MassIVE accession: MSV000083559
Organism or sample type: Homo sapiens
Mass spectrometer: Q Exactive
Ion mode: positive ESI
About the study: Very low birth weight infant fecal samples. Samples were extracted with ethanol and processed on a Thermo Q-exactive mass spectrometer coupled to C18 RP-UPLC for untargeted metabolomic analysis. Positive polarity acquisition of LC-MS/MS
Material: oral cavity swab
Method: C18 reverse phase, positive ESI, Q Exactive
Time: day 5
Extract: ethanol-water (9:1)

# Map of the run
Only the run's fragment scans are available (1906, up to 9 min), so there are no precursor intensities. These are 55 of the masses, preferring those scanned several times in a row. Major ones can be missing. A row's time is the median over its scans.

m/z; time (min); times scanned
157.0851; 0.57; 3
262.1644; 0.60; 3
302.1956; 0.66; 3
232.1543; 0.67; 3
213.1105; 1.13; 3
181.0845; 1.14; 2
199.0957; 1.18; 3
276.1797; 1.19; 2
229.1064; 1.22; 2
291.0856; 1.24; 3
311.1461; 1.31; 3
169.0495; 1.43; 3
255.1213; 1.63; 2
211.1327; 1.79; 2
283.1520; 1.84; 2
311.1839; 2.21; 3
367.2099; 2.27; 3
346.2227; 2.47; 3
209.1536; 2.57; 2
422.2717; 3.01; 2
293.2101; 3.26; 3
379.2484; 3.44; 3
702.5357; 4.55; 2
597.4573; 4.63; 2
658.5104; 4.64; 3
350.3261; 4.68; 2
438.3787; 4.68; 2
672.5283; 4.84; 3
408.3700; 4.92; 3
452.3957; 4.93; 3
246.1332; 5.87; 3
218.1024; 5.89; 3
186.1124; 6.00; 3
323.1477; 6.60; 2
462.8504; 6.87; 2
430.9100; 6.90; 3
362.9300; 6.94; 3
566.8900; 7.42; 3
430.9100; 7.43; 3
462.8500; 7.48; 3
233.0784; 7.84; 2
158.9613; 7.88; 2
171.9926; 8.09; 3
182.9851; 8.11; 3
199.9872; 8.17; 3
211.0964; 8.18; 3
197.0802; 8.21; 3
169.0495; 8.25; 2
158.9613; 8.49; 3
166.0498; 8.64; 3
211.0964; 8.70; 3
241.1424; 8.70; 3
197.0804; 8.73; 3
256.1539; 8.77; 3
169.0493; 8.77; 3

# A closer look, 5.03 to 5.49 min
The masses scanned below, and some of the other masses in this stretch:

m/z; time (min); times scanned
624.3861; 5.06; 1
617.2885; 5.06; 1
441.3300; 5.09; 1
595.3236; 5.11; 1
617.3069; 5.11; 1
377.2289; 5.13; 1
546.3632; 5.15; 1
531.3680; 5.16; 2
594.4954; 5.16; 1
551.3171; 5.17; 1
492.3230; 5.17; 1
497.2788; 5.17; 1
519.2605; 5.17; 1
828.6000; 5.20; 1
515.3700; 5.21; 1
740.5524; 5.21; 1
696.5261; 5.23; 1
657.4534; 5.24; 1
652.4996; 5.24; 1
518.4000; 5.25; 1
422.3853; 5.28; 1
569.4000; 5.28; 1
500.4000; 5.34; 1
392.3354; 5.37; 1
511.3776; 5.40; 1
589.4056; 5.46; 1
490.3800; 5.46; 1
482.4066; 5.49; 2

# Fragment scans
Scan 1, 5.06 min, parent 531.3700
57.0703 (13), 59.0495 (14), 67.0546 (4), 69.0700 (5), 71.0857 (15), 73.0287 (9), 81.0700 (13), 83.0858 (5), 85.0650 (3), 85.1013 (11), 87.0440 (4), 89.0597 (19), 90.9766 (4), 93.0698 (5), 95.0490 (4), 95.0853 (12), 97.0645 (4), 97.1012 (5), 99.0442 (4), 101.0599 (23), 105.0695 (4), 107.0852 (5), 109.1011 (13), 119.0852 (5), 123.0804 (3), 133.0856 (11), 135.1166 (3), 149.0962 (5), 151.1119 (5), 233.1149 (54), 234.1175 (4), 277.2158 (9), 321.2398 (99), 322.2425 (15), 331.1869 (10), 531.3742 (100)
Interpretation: Low-mass fragments fit 149.0962 C10H13O+, 119.0852 C9H11+, 109.1011 C8H13+, 101.0599 C5H9O2+, 97.1012 C7H13+, 95.0853 C7H11+, 89.0597 C4H9O2+, 85.1013 C6H13+, 81.0700 C6H9+, 73.0287 C3H5O2+, 71.0857 C5H11+, 59.0495 C3H7O+, 57.0703 C4H9+. Possible markers: 89.0597 (polyethylene glycol unit).

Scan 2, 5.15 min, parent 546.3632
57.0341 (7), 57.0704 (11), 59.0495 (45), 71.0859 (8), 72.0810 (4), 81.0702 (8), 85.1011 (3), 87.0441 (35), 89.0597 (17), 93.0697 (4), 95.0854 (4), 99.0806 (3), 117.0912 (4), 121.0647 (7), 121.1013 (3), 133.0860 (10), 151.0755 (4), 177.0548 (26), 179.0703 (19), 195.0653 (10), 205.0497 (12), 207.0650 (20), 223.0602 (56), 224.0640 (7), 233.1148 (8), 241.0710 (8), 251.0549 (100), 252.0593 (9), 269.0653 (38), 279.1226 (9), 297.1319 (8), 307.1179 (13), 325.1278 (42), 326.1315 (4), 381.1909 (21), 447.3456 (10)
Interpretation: Likely formula C28H48O9 ([M+NH4]+, ion C28H52NO9+). Confidence 0.85.
Peaks: 297.1319 = C15H21O6+; 279.1226 = C15H19O5+; 269.0653 = C12H13O7+; 251.0549 = C12H11O6+; 241.0710 = C11H13O6+; 223.0602 = C11H11O5+; 207.0650 = C11H11O4+; 205.0497 = C11H9O4+; 195.0653 = C10H11O4+; 179.0703 = C10H11O3+; 177.0548 = C10H9O3+; 151.0755 = C9H11O2+; 133.0860 = C6H13O3+; 121.0647 = C8H9O+; 89.0597 = C4H9O2+; 87.0441 = C4H7O2+; 81.0702 = C6H9+; 71.0859 = C5H11+; 59.0495 = C3H7O+; 57.0704 = C4H9+; 57.0341 = C3H5O+

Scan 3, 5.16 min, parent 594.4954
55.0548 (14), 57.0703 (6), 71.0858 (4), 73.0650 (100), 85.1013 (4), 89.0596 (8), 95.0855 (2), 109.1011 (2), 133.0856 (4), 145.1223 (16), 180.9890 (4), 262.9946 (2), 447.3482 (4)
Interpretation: Ion formula probably C32H68NO8+. Confidence 0.52.
Structure candidates for C32H64O8 [M+NH4]+, most likely first: 1,6,11,16,21,26,31,36-octaoxacyclotetracontane, C1CCOCCCCOCCCCOCCCCOCCCCOCCCCOCCCCOCCCCOC1 32%; not listed 68%
Peaks: 145.1223 = C8H17O2+; 85.1013 = C6H13+; 73.0650 = C4H9O+; 71.0858 = C5H11+; 57.0703 = C4H9+; 55.0548 = C4H7+

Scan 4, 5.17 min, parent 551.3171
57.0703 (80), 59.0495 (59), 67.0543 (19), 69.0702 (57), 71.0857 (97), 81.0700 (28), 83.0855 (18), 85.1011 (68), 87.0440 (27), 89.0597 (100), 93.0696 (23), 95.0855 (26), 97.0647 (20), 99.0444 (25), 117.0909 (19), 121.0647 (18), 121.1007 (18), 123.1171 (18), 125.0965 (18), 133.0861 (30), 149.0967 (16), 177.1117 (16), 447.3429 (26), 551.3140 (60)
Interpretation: Elutes with scan 2, and together they fit one molecule, C28H48O9, as [M+NH4]+ there and [M+Na]+ here. That would make the ion C28H48NaO9+.
Peaks: 551.3140 = C28H48NaO9+ precursor; 177.1117 = C8H17O4+; 149.0967 = C10H13O+; 133.0861 = C6H13O3+; 123.1171 = C9H15+; 121.0647 = C8H9O+; 117.0909 = C6H13O2+; 99.0444 = C5H7O2+; 97.0647 = C6H9O+; 95.0855 = C7H11+; 93.0696 = C7H9+; 89.0597 = C4H9O2+; 87.0440 = C4H7O2+; 85.1011 = C6H13+; 83.0855 = C6H11+; 81.0700 = C6H9+; 71.0857 = C5H11+; 69.0702 = C5H9+; 67.0543 = C5H7+; 59.0495 = C3H7O+; 57.0703 = C4H9+

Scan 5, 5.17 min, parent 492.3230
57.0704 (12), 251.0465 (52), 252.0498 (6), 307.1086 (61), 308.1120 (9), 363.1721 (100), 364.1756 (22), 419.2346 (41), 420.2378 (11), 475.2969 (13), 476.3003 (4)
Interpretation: [M+NH4]+ of C28H43O4P; best candidate, uncertain: bis(2,4-ditert-butylphenyl) hydrogen phosphate, CC(C)(C)c1ccc(OP(=O)(O)Oc2ccc(C(C)(C)C)cc2C(C)(C)C)c(C(C)(C)C)c1. Confidence 0.64. Class: Organic phosphoric acids and derivatives.
Structure candidates for C28H43O4P [M+NH4]+, most likely first: bis(2,4-ditert-butylphenyl) hydrogen phosphate, CC(C)(C)c1ccc(OP(=O)(O)Oc2ccc(C(C)(C)C)cc2C(C)(C)C)c(C(C)(C)C)c1 64%; bis(2,6-ditert-butylphenyl) hydrogen phosphate, CC(C)(C)c1cccc(C(C)(C)C)c1OP(=O)(O)Oc1c(C(C)(C)C)cccc1C(C)(C)C 4%; bis(3,5-ditert-butylphenyl) hydrogen phosphate, CC(C)(C)c1cc(OP(=O)(O)Oc2cc(C(C)(C)C)cc(C(C)(C)C)c2)cc(C(C)(C)C)c1 3%; not listed 29%
Peaks: 475.2969 = C28H44O4P+; 419.2346 = C24H36O4P+; 363.1721 = C20H28O4P+; 307.1086 = C16H20O4P+; 251.0465 = C12H12O4P+; 57.0704 = C4H9+

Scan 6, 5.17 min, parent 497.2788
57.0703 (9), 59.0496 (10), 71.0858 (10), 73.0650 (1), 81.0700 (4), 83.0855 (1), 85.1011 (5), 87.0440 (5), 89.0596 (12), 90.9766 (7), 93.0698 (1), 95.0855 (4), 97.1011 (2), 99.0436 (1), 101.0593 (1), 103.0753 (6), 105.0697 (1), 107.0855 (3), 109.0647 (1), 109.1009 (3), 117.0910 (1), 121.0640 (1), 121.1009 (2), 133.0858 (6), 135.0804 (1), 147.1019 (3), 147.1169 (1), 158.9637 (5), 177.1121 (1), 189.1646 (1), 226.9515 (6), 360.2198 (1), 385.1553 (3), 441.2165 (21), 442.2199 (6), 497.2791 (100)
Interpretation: Comes out with scan 5, and the two masses fit one molecule, C28H43O4P, as [M+NH4]+ there and [M+Na]+ here. So this ion is probably C28H43NaO4P+.
Peaks: 497.2791 = C28H43NaO4P+ precursor; 441.2165 = C24H35NaO4P+; 385.1553 = C20H27NaO4P+; 189.1646 = C14H21+; 147.1169 = C11H15+; 121.0640 = C8H9O+; 109.1009 = C8H13+; 109.0647 = C7H9O+; 107.0855 = C8H11+; 105.0697 = C8H9+; 97.1011 = C7H13+; 95.0855 = C7H11+; 93.0698 = C7H9+; 85.1011 = C6H13+; 83.0855 = C6H11+; 81.0700 = C6H9+; 73.0650 = C4H9O+; 71.0858 = C5H11+; 59.0496 = C3H7O+; 57.0703 = C4H9+

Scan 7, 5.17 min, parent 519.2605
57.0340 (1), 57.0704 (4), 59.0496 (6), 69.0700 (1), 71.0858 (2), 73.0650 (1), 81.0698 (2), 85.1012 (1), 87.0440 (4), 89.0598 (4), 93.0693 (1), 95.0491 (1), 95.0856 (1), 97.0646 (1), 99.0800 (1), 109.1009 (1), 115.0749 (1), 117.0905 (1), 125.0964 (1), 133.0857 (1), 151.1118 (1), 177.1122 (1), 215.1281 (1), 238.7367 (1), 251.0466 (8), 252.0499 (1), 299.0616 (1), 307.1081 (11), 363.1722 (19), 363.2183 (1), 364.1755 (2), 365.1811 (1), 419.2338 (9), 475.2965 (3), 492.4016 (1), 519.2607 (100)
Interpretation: Appears at about the same time as scan 5, and the two masses fit one molecule, C28H43O4P, as [M+NH4]+ there and [M+2Na-H]+ here. Going by this scan only: Low-mass fragments fit 95.0856 C7H11+, 89.0598 C4H9O2+, 87.0440 C4H7O2+, 85.1012 C6H13+, 81.0698 C6H9+, 71.0858 C5H11+, 59.0496 C3H7O+, 57.0704 C4H9+, 57.0340 C3H5O+. Possible markers: 89.0598 (polyethylene glycol unit).

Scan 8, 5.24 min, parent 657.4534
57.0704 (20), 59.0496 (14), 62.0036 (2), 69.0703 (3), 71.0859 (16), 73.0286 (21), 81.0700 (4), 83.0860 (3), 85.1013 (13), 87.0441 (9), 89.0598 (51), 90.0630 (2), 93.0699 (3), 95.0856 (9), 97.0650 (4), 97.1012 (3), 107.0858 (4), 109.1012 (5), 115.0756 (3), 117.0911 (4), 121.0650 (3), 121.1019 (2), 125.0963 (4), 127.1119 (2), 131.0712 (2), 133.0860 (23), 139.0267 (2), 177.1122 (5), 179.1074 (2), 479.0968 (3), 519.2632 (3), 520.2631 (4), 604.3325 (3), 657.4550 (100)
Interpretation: Low-mass fragments fit 121.0650 C8H9O+, 115.0756 C6H11O2+, 109.1012 C8H13+, 107.0858 C8H11+, 97.1012 C7H13+, 97.0650 C6H9O+, 95.0856 C7H11+, 93.0699 C7H9+, 89.0598 C4H9O2+, 87.0441 C4H7O2+, 85.1013 C6H13+, 83.0860 C6H11+, 81.0700 C6H9+, 73.0286 C3H5O2+, 71.0859 C5H11+, 69.0703 C5H9+, 59.0496 C3H7O+, 57.0704 C4H9+. Possible markers: 89.0598 (polyethylene glycol unit).

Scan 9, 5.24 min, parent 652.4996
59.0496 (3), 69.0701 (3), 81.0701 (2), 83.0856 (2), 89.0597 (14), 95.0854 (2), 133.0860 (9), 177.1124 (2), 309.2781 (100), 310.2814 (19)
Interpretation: [M+NH4]+ of C34H66O10; a weak lead is CCCCCCCCC=CCCCCCCCC(=O)OCCOCCOCCOCCOCCOCCOCCOCCO or something close to it. Confidence 0.59. Class: Fatty Acyls.
Peaks: 309.2781 = C20H37O2+

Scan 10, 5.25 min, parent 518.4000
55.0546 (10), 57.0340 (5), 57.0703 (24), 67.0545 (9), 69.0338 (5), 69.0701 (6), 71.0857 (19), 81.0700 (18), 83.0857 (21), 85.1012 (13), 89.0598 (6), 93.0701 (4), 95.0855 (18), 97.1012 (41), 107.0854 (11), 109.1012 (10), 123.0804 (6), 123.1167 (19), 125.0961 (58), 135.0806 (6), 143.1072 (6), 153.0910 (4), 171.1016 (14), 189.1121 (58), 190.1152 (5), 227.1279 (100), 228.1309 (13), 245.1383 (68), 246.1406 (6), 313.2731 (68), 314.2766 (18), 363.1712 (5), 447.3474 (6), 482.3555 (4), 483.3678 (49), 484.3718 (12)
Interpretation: Low-mass fragments fit 143.1072 C8H15O2+, 123.1167 C9H15+, 109.1012 C8H13+, 107.0854 C8H11+, 97.1012 C7H13+, 95.0855 C7H11+, 89.0598 C4H9O2+, 85.1012 C6H13+, 83.0857 C6H11+, 81.0700 C6H9+, 71.0857 C5H11+, 69.0701 C5H9+, 67.0545 C5H7+, 57.0703 C4H9+, 57.0340 C3H5O+, 55.0546 C4H7+.

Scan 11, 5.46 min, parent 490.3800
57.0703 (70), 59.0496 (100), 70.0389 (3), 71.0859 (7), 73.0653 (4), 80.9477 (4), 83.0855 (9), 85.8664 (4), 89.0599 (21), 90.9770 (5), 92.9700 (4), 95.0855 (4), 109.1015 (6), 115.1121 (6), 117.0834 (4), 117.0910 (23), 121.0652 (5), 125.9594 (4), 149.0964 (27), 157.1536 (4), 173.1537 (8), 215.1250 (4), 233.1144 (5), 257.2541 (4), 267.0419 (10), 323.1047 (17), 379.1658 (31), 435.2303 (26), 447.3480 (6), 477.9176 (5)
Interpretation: Low-mass fragments fit 149.0964 C10H13O+, 121.0652 C8H9O+, 115.1121 C7H15O+, 109.1015 C8H13+, 89.0599 C4H9O2+, 83.0855 C6H11+, 71.0859 C5H11+, 59.0496 C3H7O+, 57.0703 C4H9+. Possible markers: 89.0599 (polyethylene glycol unit).

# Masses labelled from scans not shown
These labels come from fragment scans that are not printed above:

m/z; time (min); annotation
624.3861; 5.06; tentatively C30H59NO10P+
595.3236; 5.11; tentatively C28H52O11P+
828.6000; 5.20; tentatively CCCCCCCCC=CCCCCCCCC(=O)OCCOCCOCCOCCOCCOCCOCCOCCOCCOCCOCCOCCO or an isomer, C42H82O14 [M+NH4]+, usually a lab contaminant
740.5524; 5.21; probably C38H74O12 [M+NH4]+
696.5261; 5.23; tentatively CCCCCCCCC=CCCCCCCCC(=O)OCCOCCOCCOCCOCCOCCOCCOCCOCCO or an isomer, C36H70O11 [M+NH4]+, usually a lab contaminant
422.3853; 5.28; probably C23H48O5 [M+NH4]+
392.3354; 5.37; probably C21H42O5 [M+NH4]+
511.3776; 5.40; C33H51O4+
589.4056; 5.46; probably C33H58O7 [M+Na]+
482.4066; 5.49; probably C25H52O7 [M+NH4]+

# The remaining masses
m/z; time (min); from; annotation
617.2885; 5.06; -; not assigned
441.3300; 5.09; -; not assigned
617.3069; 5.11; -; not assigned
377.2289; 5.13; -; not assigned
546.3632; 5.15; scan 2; probably C28H48O9 [M+NH4]+
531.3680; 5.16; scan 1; not assigned
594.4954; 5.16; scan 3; tentatively C32H68NO8+
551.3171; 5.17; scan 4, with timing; probably [M+Na]+ of the molecule that gives 546.3632 (C28H48O9)
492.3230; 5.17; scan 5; tentatively bis(2,4-ditert-butylphenyl) hydrogen phosphate, C28H43O4P [M+NH4]+, usually a lab contaminant
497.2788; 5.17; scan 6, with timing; probably [M+Na]+ of the molecule that gives 492.3230 (C28H43O4P), usually a lab contaminant
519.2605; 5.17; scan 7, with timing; probably [M+2Na-H]+ of the molecule that gives 492.3230 (C28H43O4P), usually a lab contaminant
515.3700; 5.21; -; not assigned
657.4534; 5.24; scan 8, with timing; probably [M+Na]+ of the molecule that gives 652.4996 (C34H66O10), usually a lab contaminant
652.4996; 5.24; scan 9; tentatively CCCCCCCCC=CCCCCCCCC(=O)OCCOCCOCCOCCOCCOCCOCCOCCO or an isomer, C34H66O10 [M+NH4]+, usually a lab contaminant
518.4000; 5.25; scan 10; not assigned
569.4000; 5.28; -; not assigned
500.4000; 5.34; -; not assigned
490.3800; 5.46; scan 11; not assigned

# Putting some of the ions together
- At 5.15 min, 2 masses probably come from one molecule, C28H48O9: 546.3632 [M+NH4]+ and 551.3171 [M+Na]+.
- At 5.17 min, 3 masses probably come from one molecule, tentatively bis(2,4-ditert-butylphenyl) hydrogen phosphate (C28H43O4P), usually a lab contaminant: 492.3230 [M+NH4]+, 497.2788 [M+Na]+ and 519.2605 [M+2Na-H]+.
- At 5.24 min, 2 masses probably come from one molecule, tentatively CCCCCCCCC=CCCCCCCCC(=O)OCCOCCOCCOCCOCCOCCOCCOCCO or an isomer (C34H66O10), usually a lab contaminant: 652.4996 [M+NH4]+ and 657.4534 [M+Na]+.